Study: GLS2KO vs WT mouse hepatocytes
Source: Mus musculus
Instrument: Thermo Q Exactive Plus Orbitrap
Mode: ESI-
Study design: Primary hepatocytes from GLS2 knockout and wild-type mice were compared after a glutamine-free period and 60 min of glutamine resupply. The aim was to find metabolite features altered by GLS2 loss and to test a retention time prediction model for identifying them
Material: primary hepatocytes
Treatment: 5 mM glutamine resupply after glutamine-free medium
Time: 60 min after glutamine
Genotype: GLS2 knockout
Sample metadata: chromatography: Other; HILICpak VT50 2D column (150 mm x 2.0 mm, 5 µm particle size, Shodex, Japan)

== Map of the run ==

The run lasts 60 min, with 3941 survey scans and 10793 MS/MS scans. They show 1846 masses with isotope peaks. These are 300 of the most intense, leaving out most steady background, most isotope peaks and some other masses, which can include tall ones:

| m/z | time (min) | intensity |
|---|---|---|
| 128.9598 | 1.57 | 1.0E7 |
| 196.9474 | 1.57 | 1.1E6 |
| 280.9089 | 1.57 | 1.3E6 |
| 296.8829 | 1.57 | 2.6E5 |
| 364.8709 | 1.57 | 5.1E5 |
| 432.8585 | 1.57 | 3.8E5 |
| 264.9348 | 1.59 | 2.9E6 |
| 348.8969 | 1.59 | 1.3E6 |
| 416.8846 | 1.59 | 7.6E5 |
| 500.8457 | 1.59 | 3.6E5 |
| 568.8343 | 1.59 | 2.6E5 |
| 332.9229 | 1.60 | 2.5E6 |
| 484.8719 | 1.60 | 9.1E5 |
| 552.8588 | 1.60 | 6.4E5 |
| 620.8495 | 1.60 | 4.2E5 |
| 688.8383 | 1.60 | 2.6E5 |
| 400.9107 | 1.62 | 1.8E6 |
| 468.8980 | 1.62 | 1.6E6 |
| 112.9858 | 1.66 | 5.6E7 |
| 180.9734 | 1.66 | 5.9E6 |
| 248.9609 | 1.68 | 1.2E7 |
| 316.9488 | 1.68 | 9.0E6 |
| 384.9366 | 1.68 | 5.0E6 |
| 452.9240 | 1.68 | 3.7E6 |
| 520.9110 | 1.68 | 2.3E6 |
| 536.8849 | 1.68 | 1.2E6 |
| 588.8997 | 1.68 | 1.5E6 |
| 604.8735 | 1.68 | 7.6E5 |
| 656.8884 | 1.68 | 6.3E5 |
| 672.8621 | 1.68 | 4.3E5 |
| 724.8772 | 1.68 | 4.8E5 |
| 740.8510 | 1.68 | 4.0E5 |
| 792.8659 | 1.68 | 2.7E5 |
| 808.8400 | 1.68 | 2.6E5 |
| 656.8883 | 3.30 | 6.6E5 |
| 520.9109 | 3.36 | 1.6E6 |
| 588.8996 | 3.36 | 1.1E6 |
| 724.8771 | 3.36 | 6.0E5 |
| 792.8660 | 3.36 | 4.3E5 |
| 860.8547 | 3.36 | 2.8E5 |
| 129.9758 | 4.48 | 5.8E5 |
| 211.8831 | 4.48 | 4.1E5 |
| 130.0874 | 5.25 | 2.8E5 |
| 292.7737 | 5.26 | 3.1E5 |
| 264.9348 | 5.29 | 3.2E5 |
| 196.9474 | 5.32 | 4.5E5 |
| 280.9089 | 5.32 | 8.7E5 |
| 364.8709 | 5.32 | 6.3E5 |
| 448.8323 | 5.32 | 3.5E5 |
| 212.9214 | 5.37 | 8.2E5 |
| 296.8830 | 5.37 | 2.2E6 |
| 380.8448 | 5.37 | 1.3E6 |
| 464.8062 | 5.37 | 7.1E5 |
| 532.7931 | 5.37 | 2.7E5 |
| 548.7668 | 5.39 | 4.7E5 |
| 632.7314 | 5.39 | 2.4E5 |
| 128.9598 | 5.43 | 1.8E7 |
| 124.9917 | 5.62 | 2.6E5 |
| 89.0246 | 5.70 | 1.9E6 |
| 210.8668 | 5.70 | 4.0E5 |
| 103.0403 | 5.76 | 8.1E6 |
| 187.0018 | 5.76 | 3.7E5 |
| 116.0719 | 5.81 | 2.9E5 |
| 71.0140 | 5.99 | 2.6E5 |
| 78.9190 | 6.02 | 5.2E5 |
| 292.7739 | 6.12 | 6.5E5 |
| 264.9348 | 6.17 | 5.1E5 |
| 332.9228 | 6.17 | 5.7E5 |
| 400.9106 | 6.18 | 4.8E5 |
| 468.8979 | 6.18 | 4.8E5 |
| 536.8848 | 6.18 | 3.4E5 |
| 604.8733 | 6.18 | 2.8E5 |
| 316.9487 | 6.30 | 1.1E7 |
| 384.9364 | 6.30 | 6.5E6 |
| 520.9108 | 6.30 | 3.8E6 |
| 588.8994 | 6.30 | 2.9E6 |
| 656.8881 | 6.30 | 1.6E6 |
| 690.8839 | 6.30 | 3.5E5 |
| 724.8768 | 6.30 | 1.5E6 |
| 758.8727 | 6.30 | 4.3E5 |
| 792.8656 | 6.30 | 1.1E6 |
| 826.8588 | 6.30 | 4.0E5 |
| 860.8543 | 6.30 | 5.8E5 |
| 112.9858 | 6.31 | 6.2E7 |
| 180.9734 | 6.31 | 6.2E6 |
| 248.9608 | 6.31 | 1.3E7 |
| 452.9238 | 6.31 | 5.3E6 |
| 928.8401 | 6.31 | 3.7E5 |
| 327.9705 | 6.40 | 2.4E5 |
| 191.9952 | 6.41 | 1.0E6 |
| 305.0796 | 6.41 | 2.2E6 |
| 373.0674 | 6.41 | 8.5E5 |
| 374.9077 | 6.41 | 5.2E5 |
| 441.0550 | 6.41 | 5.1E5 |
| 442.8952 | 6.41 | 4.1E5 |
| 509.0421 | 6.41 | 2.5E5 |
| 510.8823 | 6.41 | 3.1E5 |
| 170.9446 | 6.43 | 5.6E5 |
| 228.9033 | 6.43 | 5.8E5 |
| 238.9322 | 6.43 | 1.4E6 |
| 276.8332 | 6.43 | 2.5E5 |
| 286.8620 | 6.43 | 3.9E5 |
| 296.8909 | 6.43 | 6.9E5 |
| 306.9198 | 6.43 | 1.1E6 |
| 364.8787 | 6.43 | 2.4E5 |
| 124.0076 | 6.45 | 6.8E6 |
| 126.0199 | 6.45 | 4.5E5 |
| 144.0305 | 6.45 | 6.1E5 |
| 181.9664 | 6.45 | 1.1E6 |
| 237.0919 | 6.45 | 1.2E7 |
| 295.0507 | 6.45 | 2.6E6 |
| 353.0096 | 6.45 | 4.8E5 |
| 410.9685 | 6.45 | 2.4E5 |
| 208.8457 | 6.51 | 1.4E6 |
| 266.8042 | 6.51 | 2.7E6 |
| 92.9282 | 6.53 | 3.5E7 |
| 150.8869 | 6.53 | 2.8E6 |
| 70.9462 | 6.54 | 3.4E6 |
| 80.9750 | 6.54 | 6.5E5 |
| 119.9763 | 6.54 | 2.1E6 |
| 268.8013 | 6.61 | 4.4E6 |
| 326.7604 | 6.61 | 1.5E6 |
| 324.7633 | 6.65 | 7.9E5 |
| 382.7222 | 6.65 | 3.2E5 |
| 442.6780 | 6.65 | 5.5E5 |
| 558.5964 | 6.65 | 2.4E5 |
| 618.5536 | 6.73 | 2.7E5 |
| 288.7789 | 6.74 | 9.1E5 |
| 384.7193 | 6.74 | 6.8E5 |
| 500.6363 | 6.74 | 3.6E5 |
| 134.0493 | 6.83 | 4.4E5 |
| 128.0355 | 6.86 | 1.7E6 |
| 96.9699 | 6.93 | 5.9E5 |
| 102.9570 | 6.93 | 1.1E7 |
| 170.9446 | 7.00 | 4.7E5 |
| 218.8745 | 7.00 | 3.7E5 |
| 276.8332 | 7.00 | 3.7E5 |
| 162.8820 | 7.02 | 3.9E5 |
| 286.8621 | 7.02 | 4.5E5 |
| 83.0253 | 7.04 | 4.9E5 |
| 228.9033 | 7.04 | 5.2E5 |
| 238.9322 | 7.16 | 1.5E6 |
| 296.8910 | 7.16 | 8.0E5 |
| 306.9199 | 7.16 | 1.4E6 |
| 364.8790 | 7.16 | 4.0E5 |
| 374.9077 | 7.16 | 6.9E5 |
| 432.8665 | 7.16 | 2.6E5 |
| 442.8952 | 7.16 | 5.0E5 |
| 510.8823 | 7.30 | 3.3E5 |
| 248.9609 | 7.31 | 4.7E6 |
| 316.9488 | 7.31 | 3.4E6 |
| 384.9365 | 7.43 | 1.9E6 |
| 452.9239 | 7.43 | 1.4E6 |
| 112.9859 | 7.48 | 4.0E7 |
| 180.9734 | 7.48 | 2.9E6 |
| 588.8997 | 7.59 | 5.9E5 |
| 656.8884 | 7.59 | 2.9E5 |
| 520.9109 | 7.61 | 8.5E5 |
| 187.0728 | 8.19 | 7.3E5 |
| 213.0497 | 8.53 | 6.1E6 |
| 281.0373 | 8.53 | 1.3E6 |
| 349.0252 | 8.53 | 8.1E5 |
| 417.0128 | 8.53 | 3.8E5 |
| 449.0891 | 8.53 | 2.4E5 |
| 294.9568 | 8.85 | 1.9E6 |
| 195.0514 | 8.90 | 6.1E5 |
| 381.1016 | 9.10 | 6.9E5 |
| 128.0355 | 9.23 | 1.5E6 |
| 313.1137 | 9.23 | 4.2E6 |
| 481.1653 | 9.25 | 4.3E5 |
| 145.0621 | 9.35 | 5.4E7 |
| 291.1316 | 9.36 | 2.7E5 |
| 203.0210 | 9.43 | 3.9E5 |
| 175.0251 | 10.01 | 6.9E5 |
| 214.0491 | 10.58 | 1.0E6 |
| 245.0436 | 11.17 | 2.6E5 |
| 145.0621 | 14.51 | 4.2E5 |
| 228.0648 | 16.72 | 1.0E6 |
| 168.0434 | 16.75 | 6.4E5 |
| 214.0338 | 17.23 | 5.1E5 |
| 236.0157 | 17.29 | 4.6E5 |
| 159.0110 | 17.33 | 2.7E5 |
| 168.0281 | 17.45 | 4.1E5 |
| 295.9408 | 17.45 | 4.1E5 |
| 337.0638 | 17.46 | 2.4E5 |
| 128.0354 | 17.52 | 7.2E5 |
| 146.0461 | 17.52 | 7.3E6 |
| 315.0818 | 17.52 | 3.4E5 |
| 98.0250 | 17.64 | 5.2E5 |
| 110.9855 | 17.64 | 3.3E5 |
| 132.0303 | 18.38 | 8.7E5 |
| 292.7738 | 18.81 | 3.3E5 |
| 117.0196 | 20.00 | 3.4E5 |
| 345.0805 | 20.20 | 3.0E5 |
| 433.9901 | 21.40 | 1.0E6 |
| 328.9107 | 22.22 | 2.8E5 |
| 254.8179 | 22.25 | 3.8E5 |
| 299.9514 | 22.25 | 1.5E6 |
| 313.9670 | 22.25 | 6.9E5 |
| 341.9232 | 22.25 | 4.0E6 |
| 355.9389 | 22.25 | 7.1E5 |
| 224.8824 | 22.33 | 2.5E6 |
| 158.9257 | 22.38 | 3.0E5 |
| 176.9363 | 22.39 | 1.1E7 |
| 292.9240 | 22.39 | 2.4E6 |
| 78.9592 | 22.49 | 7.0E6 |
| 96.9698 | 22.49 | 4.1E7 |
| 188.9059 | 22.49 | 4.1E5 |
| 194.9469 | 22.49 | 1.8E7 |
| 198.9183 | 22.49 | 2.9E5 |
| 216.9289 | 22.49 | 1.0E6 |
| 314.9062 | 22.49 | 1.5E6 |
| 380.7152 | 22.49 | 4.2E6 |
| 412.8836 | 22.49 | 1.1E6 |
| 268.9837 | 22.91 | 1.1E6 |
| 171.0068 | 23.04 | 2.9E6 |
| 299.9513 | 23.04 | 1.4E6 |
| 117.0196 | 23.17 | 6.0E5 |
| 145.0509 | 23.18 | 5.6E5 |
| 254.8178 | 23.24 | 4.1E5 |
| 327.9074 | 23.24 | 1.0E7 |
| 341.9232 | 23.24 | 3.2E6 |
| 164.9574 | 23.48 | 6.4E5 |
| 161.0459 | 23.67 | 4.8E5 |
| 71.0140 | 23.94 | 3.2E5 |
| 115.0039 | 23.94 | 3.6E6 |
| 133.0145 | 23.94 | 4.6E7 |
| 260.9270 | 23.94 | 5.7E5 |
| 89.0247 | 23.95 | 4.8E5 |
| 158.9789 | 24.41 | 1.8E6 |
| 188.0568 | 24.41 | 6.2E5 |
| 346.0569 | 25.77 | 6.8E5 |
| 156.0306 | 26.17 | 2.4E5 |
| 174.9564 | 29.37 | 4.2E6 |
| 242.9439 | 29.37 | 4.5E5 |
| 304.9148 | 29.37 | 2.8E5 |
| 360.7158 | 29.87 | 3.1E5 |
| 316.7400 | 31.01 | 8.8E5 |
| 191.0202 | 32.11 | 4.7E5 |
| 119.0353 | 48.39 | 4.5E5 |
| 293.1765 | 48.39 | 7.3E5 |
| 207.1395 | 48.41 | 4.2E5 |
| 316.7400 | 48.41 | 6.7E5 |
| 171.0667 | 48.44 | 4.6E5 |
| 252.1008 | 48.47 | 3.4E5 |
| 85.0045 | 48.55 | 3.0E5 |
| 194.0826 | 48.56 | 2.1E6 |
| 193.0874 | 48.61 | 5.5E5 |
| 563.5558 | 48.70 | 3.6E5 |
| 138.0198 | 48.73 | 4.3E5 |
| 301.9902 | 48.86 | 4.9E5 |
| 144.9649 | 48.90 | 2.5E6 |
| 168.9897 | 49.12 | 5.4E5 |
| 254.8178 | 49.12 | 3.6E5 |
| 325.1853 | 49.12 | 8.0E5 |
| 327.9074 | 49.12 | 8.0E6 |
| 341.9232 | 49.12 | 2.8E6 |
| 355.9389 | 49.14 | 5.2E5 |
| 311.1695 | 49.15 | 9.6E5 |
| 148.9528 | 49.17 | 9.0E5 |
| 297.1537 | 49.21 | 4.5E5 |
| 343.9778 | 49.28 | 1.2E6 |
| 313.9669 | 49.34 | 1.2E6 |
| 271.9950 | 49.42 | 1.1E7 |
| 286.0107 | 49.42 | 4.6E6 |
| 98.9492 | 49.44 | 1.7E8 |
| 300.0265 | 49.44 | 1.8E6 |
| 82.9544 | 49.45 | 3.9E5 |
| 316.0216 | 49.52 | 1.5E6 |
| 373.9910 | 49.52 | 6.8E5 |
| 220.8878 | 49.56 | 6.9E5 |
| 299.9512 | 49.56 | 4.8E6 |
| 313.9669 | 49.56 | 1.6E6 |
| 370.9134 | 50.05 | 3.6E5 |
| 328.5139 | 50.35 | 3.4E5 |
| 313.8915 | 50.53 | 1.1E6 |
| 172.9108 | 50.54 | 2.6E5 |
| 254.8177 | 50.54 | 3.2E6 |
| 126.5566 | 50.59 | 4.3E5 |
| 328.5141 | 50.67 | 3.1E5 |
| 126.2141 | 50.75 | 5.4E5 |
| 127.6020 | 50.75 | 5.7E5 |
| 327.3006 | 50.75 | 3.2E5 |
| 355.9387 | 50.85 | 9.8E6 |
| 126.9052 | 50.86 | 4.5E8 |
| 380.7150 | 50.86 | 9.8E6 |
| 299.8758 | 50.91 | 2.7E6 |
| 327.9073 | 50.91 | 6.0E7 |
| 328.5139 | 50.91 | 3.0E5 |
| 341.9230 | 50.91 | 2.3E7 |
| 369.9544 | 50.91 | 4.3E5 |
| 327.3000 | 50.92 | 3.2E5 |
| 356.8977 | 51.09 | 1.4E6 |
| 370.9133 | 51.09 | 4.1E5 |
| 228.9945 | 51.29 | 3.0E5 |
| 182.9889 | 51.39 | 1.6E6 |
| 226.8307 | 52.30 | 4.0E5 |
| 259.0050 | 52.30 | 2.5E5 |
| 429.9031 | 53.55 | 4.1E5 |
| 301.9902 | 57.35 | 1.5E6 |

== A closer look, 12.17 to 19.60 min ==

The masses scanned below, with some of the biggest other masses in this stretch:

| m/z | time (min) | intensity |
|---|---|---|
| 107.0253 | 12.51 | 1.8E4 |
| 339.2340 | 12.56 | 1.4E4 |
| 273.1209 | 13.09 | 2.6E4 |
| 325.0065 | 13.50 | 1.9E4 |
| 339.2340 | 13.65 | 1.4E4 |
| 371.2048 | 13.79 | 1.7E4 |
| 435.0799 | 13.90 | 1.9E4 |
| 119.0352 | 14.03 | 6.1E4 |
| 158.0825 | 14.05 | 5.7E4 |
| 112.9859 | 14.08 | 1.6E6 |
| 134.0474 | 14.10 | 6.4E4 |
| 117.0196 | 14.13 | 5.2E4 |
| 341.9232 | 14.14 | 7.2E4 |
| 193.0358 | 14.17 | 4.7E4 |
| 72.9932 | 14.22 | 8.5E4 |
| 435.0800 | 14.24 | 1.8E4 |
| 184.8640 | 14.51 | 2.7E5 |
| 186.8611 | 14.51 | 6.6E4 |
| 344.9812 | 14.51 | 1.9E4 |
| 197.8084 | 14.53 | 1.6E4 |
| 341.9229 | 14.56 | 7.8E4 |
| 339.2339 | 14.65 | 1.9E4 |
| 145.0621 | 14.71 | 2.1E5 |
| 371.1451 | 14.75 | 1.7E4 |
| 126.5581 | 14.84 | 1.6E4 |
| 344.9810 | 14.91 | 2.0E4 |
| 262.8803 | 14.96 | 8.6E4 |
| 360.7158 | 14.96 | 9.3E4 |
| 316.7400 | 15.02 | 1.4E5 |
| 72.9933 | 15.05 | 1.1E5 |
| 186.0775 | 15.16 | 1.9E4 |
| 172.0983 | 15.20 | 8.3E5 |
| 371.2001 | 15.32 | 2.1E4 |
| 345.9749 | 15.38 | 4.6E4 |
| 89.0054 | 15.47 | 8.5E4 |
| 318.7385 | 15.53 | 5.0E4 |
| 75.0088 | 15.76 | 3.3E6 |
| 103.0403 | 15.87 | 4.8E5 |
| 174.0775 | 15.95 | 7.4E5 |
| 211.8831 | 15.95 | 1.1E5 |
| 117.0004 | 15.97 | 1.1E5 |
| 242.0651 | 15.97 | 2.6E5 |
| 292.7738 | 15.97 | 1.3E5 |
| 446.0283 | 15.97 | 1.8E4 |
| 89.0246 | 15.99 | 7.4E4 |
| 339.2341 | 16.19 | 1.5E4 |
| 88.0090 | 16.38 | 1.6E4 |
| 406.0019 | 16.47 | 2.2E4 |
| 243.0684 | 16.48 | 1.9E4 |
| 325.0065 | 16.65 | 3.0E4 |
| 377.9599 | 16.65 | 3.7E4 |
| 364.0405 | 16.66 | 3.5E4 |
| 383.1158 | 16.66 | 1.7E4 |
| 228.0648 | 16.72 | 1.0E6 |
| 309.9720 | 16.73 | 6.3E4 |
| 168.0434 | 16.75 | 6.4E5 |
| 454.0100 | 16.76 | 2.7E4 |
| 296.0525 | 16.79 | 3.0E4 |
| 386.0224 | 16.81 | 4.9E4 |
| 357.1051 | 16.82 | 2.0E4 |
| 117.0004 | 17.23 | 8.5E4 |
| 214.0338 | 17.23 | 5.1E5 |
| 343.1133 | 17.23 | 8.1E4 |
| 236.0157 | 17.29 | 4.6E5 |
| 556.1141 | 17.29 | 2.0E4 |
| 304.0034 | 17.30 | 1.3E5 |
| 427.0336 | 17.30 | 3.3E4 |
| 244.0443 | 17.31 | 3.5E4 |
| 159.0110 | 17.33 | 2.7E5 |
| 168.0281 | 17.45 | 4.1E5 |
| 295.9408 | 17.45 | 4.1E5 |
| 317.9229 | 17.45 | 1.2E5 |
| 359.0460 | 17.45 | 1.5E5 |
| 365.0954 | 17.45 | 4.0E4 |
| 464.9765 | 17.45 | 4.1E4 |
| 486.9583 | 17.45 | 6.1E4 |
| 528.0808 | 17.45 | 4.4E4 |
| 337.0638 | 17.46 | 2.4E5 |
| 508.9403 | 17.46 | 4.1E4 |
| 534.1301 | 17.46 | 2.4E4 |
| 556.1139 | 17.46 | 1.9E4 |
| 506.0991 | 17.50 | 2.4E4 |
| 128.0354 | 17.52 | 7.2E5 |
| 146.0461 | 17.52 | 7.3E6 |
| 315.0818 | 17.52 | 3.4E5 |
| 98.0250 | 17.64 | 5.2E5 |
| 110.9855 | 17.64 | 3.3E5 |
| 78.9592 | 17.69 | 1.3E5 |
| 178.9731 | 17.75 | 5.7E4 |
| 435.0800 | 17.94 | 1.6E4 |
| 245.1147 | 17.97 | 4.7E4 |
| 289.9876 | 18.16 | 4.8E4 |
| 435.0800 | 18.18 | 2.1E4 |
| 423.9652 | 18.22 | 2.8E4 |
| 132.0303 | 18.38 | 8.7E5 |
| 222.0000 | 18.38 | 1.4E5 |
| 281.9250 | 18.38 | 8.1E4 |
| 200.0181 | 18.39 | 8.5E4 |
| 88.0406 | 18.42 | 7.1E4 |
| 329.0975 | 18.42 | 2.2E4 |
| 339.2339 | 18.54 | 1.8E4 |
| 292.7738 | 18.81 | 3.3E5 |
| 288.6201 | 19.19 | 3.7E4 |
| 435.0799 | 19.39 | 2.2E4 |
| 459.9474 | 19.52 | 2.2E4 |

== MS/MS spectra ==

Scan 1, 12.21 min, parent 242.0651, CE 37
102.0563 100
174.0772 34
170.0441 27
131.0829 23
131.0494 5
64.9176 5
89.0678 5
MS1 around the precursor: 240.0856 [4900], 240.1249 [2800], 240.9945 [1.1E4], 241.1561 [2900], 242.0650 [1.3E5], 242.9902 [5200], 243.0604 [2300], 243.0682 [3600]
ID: Ion C8H13NNaO6-, likely [M-H+HCOONa]- of C7H13NO4; structure open. Confidence 0.92. Class: Carboxylic acids and derivatives. Another ion of the same compound would help confirm this.
Peaks:
- 102.0563: C4H8NO2-
- 170.0441: C5H9NNaO4-
- 174.0772: C7H12NO4-

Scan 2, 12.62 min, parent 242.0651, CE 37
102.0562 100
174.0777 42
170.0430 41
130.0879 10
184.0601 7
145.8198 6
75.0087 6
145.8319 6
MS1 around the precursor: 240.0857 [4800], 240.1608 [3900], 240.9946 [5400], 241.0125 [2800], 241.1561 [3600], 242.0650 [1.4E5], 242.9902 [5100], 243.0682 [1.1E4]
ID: Ion C8H13NNaO6-, likely [M-H+HCOONa]- of C7H13NO4; structure open. Confidence 0.92. Class: Carboxylic acids and derivatives. Another ion of the same compound would help confirm this.
Peaks:
- 75.0087: C2H3O3-
- 102.0562: C4H8NO2-
- 130.0879: C6H12NO2-
- 170.0430: C5H9NNaO4-
- 174.0777: C7H12NO4-
- 184.0601: C6H11NNaO4-

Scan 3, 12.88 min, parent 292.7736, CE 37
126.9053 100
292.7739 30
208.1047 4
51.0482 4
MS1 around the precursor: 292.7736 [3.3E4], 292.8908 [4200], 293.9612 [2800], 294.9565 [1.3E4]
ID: Likely inorganic or metal-containing ion. Confidence 0.65.

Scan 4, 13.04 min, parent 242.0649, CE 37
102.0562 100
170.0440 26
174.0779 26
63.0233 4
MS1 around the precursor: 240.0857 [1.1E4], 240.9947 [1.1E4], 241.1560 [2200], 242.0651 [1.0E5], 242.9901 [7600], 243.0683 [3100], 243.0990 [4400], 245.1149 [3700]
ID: Ion C8H13NNaO6-, likely [M-H+HCOONa]- of C7H13NO4; structure open. Confidence 0.92. Class: Carboxylic acids and derivatives. Another ion of the same compound would help confirm this.
Peaks:
- 63.0233: C5H3-
- 102.0562: C4H8NO2-
- 170.0440: C5H9NNaO4-
- 174.0779: C7H12NO4-

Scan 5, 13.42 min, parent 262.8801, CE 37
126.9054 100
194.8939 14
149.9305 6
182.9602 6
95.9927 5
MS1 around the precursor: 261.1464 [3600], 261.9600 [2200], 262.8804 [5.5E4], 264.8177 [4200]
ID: Likely inorganic or metal-containing ion. Confidence 0.65.

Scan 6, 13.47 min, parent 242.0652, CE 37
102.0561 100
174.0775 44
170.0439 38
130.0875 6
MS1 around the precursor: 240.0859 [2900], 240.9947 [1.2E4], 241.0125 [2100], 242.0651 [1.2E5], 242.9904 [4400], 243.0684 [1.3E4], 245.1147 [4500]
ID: Ion C8H13NNaO6-, likely [M-H+HCOONa]- of C7H13NO4; structure open. Confidence 0.92. Class: Carboxylic acids and derivatives. Another ion of the same compound would help confirm this.
Peaks:
- 102.0561: C4H8NO2-
- 130.0875: C6H12NO2-
- 170.0439: C5H9NNaO4-
- 174.0775: C7H12NO4-

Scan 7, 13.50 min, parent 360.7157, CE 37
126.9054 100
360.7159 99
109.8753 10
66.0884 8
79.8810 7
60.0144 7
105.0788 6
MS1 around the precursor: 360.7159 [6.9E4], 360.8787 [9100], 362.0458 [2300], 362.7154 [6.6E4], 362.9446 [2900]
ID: Likely inorganic or metal-containing ion. Confidence 0.65.

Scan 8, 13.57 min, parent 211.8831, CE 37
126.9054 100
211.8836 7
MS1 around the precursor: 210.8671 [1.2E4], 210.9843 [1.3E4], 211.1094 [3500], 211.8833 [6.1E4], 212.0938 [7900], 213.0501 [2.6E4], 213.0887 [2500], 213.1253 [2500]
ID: Likely inorganic or metal-containing ion. Confidence 0.65.

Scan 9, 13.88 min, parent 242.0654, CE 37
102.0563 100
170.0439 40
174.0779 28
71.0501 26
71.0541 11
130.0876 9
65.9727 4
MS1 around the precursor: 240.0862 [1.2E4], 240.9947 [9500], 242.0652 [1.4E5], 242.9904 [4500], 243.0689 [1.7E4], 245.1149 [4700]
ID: Ion C8H13NNaO6-, likely [M-H+HCOONa]- of C7H13NO4; structure open. Another ion of the same compound would help confirm this. Confidence 0.92.
Peaks:
- 71.0501: C4H7O-
- 102.0563: C4H8NO2-
- 130.0876: C6H12NO2-
- 170.0439: C5H9NNaO4-
- 174.0779: C7H12NO4-

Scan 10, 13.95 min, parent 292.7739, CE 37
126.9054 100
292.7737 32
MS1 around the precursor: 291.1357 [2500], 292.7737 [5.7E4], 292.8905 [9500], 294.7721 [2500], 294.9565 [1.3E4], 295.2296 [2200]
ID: Likely inorganic or metal-containing ion. Confidence 0.65.

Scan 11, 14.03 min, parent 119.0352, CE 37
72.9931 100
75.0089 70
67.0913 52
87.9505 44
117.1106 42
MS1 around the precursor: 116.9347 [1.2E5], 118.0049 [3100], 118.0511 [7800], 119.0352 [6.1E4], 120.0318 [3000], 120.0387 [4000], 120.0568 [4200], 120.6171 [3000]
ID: Composition C4H7O4-; not identified further. Confidence 1.00.
Peaks:
- 72.9931: C2HO3-
- 75.0089: C2H3O3-

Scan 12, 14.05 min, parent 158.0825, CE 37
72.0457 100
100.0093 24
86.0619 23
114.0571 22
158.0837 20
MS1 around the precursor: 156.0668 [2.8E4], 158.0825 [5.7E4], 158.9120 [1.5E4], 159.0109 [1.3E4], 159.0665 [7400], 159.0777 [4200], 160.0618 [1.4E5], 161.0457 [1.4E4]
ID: Ion C7H12NO3-, likely [M-H]- of C7H13NO3; structure open. Confidence 0.82.
Peaks:
- 72.0457: C3H6NO-
- 86.0619: C4H8NO-
- 114.0571: C5H8NO2-
- 158.0837: precursor

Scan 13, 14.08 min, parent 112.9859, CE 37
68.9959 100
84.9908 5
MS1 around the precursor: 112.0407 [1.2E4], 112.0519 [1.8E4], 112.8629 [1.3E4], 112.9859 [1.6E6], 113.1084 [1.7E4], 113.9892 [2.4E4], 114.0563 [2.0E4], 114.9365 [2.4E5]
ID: Tentatively Trifluoroacetic acid, O=C(O)C(F)(F)F or a related isomer (C2HF3O2, [M-H]-). Confidence 0.52. Class: Carboxylic acids and derivatives.
Peaks:
- 68.9959: CF3-
- 84.9908: CF3O-
Ranked candidates for C2HF3O2 [M-H]-:
- 0.48 Trifluoroacetic acid, O=C(O)C(F)(F)F
- 0.52 none of these

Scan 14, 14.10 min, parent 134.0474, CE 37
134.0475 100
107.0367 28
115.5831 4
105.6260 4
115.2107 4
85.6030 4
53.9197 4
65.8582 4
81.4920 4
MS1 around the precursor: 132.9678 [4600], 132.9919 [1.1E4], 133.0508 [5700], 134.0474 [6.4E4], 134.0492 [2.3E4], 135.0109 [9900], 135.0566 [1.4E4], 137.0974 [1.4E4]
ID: Composition C5H4N5-; not identified further. A better scan would help confirm this.

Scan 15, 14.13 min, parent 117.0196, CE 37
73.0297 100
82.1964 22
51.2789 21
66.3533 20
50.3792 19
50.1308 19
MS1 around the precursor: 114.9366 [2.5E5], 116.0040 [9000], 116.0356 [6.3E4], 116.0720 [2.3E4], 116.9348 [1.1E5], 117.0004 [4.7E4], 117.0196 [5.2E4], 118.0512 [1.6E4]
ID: Composition C4H5O4-; not identified further. A better scan would help confirm this. The spectrum may be mixed.

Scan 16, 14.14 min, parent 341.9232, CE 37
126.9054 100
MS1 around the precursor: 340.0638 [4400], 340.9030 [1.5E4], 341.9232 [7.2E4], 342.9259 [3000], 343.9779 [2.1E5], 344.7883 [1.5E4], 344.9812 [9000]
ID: Likely inorganic or metal-containing ion. Confidence 0.65.

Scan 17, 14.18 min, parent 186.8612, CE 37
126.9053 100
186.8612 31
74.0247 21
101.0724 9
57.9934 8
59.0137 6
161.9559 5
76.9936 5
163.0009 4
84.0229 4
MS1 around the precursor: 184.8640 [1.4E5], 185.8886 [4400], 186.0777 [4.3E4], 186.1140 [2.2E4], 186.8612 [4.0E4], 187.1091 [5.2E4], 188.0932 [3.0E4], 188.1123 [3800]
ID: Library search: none. No formula scored well. The spectrum may be mixed.

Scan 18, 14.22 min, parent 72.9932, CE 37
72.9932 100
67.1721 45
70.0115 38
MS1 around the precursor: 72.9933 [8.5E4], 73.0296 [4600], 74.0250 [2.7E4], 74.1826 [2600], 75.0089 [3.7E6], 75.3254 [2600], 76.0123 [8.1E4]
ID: Tentative composition C2HO3-. May be an in-source fragment.

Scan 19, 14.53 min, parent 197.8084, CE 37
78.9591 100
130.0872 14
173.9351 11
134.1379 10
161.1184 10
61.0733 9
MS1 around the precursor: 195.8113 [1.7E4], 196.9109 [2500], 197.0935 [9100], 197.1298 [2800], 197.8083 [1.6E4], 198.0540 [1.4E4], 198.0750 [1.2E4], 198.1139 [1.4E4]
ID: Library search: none. No formula scored well. The spectrum may be mixed.

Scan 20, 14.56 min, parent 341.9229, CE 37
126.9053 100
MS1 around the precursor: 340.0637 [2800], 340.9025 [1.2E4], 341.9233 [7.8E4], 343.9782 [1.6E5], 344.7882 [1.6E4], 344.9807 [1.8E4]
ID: Likely inorganic or metal-containing ion. Confidence 0.65.

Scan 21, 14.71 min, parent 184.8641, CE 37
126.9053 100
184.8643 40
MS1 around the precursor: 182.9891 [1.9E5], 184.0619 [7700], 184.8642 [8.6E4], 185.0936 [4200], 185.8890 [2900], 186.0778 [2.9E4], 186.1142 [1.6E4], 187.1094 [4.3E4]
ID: Likely inorganic or metal-containing ion. Confidence 0.65.

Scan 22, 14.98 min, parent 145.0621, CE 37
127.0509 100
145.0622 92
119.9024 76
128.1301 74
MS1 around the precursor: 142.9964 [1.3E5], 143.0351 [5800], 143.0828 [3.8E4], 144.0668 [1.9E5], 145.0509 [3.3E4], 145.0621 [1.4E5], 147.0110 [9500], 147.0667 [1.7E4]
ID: Composition C5H9N2O3-; not identified further.

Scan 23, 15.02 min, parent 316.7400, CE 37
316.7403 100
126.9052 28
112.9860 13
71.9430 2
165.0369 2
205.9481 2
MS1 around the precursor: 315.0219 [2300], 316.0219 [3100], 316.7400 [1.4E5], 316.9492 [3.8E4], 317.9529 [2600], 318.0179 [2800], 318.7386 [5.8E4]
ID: Likely inorganic or metal-containing ion. Confidence 0.65.

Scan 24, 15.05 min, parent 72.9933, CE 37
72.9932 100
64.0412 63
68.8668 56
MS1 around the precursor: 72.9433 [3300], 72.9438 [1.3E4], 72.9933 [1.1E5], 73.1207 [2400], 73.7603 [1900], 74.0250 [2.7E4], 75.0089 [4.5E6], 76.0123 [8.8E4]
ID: Tentative composition C2HO3-. May be an in-source fragment.

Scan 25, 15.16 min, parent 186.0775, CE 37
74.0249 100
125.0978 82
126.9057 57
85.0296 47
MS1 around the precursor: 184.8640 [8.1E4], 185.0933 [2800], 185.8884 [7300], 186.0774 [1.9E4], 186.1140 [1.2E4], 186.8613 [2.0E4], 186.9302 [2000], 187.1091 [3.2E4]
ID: Ion C8H12NO4-, likely [M-H]- of C8H13NO4; structure open. Confidence 0.75. Class: Carboxylic acids and derivatives.
Peaks:
- 74.0249: C2H4NO2-
- 85.0296: C4H5O2-

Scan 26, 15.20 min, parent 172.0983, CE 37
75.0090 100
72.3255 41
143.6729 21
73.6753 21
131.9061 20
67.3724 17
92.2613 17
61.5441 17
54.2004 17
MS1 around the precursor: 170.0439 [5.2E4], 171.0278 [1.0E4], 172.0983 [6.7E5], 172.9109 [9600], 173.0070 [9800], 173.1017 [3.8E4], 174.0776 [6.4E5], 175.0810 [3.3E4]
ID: Composition C8H14NO3-; not identified further. A better scan would help confirm this. Much of the strong signal is not assigned to this ion.

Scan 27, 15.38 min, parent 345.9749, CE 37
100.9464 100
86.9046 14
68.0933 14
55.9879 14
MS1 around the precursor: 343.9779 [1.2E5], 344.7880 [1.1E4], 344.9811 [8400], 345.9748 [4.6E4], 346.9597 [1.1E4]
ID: Likely inorganic or metal-containing ion. Confidence 0.65.

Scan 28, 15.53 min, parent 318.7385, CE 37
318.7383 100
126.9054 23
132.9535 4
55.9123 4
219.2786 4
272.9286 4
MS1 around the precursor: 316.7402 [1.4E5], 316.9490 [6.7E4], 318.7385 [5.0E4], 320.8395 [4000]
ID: Likely inorganic or metal-containing ion. Confidence 0.65.

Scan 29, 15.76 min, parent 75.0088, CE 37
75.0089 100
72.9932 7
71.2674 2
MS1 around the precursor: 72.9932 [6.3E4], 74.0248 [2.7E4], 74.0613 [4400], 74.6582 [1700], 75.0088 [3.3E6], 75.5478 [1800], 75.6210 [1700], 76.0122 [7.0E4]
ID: Composition C2H3O3-; not identified further. May be an in-source fragment.

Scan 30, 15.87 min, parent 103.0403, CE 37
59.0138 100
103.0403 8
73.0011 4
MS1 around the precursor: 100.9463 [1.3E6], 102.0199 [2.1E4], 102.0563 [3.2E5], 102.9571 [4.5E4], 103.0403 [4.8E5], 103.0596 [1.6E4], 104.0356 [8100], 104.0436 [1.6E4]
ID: Composition C4H7O3-; not identified further. Confidence 1.00.
Peaks:
- 59.0138: C2H3O2-
- 103.0403: precursor

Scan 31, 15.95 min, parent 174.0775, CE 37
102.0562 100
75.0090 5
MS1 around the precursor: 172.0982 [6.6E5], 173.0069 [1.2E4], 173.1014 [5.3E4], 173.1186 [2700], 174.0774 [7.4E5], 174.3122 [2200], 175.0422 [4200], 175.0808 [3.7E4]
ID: Ion C7H12NO4-, likely [M-H]- of C7H13NO4; structure open. Confidence 0.98.
Peaks:
- 75.0090: C2H3O3-
- 102.0562: C4H8NO2-

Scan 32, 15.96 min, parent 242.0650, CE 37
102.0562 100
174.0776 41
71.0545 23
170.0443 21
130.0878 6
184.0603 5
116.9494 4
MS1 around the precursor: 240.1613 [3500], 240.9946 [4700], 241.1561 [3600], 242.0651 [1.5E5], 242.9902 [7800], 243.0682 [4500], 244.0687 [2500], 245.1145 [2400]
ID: Ion C8H13NNaO6-, likely [M-H+HCOONa]- of C7H13NO4; structure open. Confidence 0.92. Class: Carboxylic acids and derivatives. Another ion of the same compound would help confirm this.
Peaks:
- 102.0562: C4H8NO2-
- 130.0878: C6H12NO2-
- 170.0443: C5H9NNaO4-
- 174.0776: C7H12NO4-
- 184.0603: C6H11NNaO4-

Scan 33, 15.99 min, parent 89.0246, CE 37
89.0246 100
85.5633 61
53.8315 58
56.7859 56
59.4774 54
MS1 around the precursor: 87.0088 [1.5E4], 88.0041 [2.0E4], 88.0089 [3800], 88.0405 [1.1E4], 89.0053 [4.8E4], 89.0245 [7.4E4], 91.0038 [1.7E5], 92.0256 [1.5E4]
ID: Composition C3H5O3-; not identified further. A better scan would help confirm this. Much of the strong signal is not assigned to this ion.

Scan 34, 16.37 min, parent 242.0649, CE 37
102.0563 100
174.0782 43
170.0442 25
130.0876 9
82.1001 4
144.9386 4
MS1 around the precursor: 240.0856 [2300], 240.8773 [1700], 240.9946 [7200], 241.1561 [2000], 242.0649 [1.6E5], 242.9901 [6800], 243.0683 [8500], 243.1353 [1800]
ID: Ion C8H13NNaO6-, likely [M-H+HCOONa]- of C7H13NO4; structure open. Another ion of the same compound would help confirm this. Confidence 0.92.
Peaks:
- 102.0563: C4H8NO2-
- 130.0876: C6H12NO2-
- 170.0442: C5H9NNaO4-
- 174.0782: C7H12NO4-

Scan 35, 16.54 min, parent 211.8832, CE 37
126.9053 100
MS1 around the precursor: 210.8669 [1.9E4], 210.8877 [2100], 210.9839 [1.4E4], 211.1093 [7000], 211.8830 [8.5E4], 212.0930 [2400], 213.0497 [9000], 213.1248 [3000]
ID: Likely inorganic or metal-containing ion. Confidence 0.65.

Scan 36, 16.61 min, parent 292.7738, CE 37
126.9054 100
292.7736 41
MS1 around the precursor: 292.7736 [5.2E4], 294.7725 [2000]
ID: Likely inorganic or metal-containing ion. Confidence 0.65.

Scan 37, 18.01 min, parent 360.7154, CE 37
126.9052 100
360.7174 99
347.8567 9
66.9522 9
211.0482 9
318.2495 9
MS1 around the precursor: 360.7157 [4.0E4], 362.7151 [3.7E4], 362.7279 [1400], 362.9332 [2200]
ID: Likely inorganic or metal-containing ion. Confidence 0.65.

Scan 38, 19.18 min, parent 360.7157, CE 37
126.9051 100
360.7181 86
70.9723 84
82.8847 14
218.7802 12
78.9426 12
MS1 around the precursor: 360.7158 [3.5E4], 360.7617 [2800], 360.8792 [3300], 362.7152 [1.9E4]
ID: Likely inorganic or metal-containing ion. Confidence 0.65.

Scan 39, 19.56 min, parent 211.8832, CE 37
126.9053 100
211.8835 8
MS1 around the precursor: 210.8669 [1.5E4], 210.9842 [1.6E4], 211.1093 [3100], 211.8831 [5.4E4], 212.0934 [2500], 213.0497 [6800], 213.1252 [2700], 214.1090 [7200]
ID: Likely inorganic or metal-containing ion. Confidence 0.65.

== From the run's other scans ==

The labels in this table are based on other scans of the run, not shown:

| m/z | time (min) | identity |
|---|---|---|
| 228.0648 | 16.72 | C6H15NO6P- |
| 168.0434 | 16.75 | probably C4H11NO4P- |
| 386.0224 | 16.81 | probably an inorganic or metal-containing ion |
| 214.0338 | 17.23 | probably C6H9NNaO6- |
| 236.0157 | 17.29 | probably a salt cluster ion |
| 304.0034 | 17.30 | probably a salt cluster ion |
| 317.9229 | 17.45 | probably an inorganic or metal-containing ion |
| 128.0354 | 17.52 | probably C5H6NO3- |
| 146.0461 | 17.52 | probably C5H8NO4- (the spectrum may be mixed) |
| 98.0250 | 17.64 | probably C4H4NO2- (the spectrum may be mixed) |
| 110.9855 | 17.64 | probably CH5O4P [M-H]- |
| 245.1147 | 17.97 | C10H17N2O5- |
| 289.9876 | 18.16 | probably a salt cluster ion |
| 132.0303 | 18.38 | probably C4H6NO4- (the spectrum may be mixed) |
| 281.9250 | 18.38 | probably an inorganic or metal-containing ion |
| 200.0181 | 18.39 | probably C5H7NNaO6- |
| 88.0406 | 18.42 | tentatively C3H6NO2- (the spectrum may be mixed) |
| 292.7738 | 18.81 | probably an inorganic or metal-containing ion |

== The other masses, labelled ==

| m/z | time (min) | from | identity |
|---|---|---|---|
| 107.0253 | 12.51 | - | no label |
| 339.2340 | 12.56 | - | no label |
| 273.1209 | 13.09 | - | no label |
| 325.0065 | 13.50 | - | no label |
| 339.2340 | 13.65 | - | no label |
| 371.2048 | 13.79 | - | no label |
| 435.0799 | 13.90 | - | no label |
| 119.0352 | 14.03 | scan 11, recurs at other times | C4H7O4- (perhaps background, or a peak's tail) |
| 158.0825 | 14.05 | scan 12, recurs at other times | probably C7H13NO3 [M-H]- (perhaps background, or a peak's tail) |
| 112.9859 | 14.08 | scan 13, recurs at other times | tentatively Trifluoroacetic acid or an isomer, C2HF3O2 [M-H]-, usually a lab contaminant (perhaps background, or a peak's tail) |
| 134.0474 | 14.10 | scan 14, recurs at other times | probably C5H4N5- (perhaps background, or a peak's tail) |
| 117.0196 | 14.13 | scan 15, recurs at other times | probably C4H5O4- (the spectrum may be mixed) (perhaps background, or a peak's tail) |
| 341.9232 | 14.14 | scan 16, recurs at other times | probably an inorganic or metal-containing ion (perhaps background, or a peak's tail) |
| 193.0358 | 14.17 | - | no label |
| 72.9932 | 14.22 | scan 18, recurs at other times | tentatively C2HO3- (perhaps background, or a peak's tail) |
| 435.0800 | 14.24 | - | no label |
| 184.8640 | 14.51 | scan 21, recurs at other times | probably an inorganic or metal-containing ion (perhaps background, or a peak's tail) |
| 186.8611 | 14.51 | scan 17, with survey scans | probably an isotope peak of 184.8640 |
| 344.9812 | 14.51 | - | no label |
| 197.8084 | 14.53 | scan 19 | no label |
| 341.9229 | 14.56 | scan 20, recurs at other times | probably an inorganic or metal-containing ion (perhaps background, or a peak's tail) |
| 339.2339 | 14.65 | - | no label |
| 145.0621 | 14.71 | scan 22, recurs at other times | probably C5H9N2O3- (perhaps background, or a peak's tail) |
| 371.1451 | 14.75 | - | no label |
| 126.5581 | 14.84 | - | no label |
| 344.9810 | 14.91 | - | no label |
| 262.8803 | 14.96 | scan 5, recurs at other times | probably an inorganic or metal-containing ion (perhaps background, or a peak's tail) |
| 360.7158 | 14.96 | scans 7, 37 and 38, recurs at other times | probably an inorganic or metal-containing ion (perhaps background, or a peak's tail) |
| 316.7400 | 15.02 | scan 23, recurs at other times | probably an inorganic or metal-containing ion (perhaps background, or a peak's tail) |
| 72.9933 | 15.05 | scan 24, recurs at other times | tentatively C2HO3- (perhaps background, or a peak's tail) |
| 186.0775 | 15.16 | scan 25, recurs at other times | probably C8H13NO4 [M-H]- (perhaps background, or a peak's tail) |
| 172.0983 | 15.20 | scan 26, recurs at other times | probably C8H14NO3- (the spectrum may be mixed) (perhaps background, or a peak's tail) |
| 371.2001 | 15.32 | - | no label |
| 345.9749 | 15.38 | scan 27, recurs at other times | probably an inorganic or metal-containing ion (perhaps background, or a peak's tail) |
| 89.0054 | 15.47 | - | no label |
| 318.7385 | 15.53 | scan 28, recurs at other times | probably an inorganic or metal-containing ion (perhaps background, or a peak's tail) |
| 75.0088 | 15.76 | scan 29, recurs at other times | probably C2H3O3- (perhaps background, or a peak's tail) |
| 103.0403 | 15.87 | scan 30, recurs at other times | C4H7O3- (perhaps background, or a peak's tail) |
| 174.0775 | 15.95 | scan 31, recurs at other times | probably C7H13NO4 [M-H]- (perhaps background, or a peak's tail) |
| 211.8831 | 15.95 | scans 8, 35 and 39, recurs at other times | probably an inorganic or metal-containing ion (perhaps background, or a peak's tail) |
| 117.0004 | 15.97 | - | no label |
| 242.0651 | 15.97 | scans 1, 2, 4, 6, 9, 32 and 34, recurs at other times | probably C7H13NO4 [M-H+HCOONa]- (perhaps background, or a peak's tail) |
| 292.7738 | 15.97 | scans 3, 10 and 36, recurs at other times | probably an inorganic or metal-containing ion (perhaps background, or a peak's tail) |
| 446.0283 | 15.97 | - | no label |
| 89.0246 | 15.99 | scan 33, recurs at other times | probably C3H5O3- (the spectrum may be mixed) (perhaps background, or a peak's tail) |
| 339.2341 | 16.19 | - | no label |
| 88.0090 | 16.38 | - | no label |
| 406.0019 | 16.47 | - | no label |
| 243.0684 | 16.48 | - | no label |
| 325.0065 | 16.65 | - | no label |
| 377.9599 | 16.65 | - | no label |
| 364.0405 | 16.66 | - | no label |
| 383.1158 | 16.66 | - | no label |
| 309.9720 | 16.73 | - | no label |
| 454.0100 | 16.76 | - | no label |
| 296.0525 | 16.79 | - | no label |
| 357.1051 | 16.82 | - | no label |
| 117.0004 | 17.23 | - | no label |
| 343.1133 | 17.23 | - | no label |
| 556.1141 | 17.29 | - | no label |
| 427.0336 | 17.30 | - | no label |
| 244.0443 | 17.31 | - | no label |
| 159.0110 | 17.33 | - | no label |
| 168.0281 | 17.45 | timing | probably [M+Na-2H]- of the molecule that gives 146.0461 (C5H9NO4) |
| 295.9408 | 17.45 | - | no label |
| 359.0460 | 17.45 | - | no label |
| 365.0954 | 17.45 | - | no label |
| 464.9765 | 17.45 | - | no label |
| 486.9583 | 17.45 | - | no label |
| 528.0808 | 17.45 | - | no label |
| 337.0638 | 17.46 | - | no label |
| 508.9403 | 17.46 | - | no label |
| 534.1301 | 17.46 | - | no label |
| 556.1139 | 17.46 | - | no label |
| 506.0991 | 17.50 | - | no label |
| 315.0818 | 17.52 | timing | probably [2M+Na-2H]- of the molecule that gives 146.0461 (C5H9NO4) |
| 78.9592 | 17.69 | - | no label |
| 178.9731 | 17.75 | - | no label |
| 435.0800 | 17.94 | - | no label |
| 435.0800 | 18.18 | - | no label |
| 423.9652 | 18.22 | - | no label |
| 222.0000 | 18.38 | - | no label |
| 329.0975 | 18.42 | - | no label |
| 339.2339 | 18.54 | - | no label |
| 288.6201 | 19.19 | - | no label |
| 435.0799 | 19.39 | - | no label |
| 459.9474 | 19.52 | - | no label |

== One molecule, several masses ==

- At 17.52 min, 3 masses probably come from one molecule, C5H9NO4: 146.0461 [M-H]-, 168.0281 [M+Na-2H]- and 315.0818 [2M+Na-2H]-.